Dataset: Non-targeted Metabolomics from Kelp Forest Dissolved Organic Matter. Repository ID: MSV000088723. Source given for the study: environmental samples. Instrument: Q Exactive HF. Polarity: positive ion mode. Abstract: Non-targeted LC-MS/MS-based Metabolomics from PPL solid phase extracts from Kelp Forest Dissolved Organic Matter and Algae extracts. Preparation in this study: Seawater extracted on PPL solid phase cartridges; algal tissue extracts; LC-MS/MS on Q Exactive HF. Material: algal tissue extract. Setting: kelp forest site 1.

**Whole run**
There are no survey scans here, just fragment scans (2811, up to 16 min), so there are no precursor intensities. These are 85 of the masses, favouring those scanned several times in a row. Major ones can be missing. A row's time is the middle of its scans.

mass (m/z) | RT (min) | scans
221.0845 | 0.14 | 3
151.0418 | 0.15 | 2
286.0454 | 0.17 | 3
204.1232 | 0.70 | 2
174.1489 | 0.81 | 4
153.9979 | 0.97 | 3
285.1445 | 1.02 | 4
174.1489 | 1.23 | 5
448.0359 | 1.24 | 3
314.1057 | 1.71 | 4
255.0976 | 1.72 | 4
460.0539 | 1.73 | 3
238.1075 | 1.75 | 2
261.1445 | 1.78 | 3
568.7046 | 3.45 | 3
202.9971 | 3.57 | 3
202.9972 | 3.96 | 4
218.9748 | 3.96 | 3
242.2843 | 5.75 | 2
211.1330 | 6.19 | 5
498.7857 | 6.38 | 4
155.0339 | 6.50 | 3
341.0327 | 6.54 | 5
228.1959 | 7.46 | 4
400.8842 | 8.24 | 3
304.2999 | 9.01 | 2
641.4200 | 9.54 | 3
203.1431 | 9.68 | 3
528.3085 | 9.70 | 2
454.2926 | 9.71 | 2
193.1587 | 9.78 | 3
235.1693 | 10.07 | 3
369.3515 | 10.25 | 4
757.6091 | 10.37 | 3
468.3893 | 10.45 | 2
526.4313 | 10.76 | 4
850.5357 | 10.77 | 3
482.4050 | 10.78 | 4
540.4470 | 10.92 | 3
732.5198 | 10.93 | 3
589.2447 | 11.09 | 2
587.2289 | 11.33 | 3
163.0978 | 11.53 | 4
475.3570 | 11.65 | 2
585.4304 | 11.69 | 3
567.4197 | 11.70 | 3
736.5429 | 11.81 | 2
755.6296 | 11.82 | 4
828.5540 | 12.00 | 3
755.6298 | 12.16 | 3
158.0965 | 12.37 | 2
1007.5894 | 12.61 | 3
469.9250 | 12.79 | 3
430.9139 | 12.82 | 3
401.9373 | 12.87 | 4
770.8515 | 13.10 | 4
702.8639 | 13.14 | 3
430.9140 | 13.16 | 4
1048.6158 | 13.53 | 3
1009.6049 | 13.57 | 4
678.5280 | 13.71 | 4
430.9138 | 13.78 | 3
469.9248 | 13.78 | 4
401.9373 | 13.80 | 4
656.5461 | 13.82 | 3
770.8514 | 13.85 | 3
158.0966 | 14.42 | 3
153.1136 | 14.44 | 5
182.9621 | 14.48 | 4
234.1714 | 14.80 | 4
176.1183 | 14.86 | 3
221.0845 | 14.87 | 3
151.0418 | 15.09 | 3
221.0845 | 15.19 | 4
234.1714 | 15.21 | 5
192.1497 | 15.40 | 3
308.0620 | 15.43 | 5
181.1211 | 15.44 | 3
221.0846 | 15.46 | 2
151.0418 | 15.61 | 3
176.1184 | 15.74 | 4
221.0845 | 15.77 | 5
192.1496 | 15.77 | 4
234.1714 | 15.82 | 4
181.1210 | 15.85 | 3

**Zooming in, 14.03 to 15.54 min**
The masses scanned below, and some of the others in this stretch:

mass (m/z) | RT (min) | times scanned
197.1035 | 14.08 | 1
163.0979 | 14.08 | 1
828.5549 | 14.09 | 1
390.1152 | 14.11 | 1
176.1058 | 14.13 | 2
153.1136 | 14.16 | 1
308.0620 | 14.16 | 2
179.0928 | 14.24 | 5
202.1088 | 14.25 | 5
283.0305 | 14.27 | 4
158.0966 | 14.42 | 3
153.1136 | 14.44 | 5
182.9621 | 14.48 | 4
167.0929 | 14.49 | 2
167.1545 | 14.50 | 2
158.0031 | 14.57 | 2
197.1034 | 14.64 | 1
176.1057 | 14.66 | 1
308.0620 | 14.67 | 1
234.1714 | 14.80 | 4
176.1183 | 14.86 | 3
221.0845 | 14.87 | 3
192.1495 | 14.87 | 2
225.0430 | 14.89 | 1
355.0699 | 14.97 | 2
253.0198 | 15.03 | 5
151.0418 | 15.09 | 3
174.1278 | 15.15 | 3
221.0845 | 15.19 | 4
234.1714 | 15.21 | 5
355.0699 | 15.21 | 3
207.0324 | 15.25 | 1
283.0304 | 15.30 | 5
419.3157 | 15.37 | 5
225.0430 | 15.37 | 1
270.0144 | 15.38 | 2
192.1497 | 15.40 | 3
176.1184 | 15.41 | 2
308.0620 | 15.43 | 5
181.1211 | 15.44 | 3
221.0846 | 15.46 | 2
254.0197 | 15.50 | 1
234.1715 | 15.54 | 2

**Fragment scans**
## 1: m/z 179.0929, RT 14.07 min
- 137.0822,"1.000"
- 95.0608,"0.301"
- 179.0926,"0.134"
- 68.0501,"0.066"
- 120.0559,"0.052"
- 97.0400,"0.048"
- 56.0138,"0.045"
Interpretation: The ion is C8H11N4O+.
Peak formulas, by exact mass:
56.0138 C2H2NO+
68.0501 C4H6N+
95.0608 C5H7N2+
97.0400 C4H5N2O+
120.0559 C6H6N3+
137.0822 C6H9N4+
179.0926 C8H11N4O+ precursor

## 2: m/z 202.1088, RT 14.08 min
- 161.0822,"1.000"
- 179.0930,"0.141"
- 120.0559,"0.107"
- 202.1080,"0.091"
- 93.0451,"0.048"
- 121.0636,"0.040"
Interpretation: The ion is C10H12N5+.
Peak formulas, by exact mass:
93.0451 C5H5N2+
120.0559 C6H6N3+
161.0822 C8H9N4+
202.1080 C10H12N5+ precursor

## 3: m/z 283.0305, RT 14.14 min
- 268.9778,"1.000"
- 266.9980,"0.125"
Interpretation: Reads as inorganic or metal-containing ion.

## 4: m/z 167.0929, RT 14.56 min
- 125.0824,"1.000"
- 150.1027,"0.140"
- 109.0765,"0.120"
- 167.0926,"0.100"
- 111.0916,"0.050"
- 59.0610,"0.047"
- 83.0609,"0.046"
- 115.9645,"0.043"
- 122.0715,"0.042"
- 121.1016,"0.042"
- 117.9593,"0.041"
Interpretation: Best ion formula, uncertain: C7H11N4O+.
Peak formulas, by exact mass:
59.0610 C2H7N2+
83.0609 C4H7N2+
109.0765 C6H9N2+
111.0916 C6H11N2+
122.0715 C6H8N3+
125.0824 C5H9N4+
167.0926 C7H11N4O+ precursor

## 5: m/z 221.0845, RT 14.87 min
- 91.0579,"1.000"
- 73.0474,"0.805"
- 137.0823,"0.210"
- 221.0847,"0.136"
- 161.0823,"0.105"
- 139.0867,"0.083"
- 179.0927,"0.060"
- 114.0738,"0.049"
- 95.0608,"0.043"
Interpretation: Reads as metal adduct ion.

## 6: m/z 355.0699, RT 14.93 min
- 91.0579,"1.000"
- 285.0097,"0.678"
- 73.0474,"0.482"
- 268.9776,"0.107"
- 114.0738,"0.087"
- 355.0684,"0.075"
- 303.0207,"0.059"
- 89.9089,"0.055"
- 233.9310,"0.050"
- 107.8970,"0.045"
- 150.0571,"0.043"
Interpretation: Reads as siloxane background ion.

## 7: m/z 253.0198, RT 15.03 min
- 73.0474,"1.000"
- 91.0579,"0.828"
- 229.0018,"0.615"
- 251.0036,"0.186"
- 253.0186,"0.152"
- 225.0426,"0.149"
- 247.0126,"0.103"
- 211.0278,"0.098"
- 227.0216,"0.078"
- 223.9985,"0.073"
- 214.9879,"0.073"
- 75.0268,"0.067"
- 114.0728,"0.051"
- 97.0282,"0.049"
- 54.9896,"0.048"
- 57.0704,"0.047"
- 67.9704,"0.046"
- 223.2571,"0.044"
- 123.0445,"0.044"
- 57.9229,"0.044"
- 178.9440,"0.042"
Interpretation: Reads as iron adduct ion (FeC7H17O4S+).

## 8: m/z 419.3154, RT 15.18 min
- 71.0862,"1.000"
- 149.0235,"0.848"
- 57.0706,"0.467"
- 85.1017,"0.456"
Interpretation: C26H43O4+; most likely C26H42O4 as [M+H]+. No structure assigned.
Peak formulas, by exact mass:
57.0706 C4H9+
71.0862 C5H11+
85.1017 C6H13+
149.0235 C8H5O3+

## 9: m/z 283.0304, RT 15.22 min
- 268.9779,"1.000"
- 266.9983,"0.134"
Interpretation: Reads as inorganic or metal-containing ion.

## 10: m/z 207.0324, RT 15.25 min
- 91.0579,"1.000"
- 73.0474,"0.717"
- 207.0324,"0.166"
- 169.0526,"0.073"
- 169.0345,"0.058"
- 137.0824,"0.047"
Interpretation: Reads as metal adduct ion.

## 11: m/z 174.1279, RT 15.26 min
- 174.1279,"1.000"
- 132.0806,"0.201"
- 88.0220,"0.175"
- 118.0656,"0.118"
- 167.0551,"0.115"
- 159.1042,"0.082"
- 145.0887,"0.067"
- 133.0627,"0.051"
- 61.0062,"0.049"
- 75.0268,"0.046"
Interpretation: [M+H]+ of C12H15N; best candidate, uncertain: 2,2,4-Trimethyl-1,2-dihydroquinoline, CC1=CC(C)(C)Nc2ccccc21.
Peak formulas, by exact mass:
118.0656 C8H8N+
132.0806 C9H10N+
145.0887 C10H11N+•
159.1042 C11H13N+•
174.1279 C12H16N+ precursor
Structure candidates for C12H15N [M+H]+, most likely first:
0.61 2,2,4-Trimethyl-1,2-dihydroquinoline, CC1=CC(C)(C)Nc2ccccc21
0.39 none of these

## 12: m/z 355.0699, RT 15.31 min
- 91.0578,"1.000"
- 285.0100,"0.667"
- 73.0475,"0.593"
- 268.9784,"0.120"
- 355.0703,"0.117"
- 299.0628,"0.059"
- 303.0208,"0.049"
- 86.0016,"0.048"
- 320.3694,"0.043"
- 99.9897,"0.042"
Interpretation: Reads as siloxane background ion.

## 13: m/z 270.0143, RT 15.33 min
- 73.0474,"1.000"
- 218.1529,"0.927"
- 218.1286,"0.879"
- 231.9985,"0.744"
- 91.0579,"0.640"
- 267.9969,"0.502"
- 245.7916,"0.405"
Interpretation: Reads as siloxane background ion. This scan alone may not settle the call.

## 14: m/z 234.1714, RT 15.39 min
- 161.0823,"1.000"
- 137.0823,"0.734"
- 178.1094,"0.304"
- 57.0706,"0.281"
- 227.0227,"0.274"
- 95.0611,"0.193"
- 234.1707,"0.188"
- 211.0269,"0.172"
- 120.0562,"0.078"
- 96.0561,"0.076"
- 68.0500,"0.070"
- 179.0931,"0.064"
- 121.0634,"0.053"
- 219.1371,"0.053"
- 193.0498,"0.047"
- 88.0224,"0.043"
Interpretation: C12H20N5+; most likely C12H19N5 as [M+H]+. No structure assigned.
Peak formulas, by exact mass:
57.0706 C4H9+
68.0500 C4H6N+
95.0611 C5H7N2+
96.0561 C4H6N3+
120.0562 C6H6N3+
137.0823 C6H9N4+
161.0823 C8H9N4+
178.1094 C8H12N5+
234.1707 C12H20N5+ precursor

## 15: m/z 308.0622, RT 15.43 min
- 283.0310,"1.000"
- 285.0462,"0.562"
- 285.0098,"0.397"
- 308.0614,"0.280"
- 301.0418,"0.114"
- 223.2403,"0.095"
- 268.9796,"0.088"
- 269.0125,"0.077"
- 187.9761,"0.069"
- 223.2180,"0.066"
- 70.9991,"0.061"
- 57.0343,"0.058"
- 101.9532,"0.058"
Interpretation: Reads as metal adduct ion.

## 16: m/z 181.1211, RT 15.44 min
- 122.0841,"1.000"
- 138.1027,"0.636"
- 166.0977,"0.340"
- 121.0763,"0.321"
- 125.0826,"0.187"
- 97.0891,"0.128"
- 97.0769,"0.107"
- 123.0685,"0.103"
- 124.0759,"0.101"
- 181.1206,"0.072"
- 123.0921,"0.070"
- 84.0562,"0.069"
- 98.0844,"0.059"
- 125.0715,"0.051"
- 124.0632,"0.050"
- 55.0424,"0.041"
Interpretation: Fragments with one fitting formula: 166.0977 C8H12N3O+, 138.1027 C7H12N3+, 125.0826 C5H9N4+, 125.0715 C6H9N2O+, 124.0759 C7H10NO+, 123.0921 C7H11N2+, 121.0763 C7H9N2+, 84.0562 C3H6N3+.

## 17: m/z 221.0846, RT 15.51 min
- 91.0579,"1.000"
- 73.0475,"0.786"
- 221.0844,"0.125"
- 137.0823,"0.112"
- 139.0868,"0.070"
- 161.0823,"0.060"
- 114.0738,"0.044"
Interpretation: Reads as metal adduct ion.

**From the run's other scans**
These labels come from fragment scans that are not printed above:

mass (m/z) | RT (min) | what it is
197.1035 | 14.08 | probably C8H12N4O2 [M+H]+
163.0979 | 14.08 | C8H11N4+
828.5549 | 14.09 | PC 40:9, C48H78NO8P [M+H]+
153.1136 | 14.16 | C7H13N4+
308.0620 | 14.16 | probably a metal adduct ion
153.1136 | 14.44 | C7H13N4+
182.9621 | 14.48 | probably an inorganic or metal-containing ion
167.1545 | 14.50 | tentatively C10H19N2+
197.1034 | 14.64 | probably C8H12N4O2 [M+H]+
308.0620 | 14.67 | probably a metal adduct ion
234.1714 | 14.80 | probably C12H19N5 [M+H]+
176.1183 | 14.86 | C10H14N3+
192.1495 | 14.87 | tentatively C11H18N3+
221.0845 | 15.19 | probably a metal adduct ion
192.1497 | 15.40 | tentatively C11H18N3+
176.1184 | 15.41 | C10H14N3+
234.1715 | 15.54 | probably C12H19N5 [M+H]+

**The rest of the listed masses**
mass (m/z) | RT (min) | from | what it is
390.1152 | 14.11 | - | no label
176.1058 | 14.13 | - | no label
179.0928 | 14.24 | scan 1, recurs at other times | C8H11N4O+ (perhaps background, or a peak's tail)
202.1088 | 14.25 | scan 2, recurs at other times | C10H12N5+ (perhaps background, or a peak's tail)
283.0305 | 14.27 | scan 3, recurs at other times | probably an inorganic or metal-containing ion (perhaps background, or a peak's tail)
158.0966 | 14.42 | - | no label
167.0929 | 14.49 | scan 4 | tentatively C7H11N4O+
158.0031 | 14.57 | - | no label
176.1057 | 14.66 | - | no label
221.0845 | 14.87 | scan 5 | probably a metal adduct ion
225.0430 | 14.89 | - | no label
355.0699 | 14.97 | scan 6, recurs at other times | probably a siloxane background ion (perhaps background, or a peak's tail)
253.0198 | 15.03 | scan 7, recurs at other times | probably an iron adduct ion (perhaps background, or a peak's tail)
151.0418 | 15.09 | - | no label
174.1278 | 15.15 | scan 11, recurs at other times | tentatively 2,2,4-Trimethyl-1,2-dihydroquinoline, C12H15N [M+H]+, usually a lab contaminant (perhaps background, or a peak's tail)
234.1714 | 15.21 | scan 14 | probably C12H19N5 [M+H]+
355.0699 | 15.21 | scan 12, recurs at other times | probably a siloxane background ion (perhaps background, or a peak's tail)
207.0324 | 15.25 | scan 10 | probably a metal adduct ion
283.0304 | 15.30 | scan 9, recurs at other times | probably an inorganic or metal-containing ion (perhaps background, or a peak's tail)
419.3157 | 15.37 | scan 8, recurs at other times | probably C26H42O4 [M+H]+ (perhaps background, or a peak's tail)
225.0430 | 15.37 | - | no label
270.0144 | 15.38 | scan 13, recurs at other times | probably a siloxane background ion (perhaps background, or a peak's tail)
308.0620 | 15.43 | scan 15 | probably a metal adduct ion
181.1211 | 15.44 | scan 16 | no label
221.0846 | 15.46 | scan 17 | probably a metal adduct ion
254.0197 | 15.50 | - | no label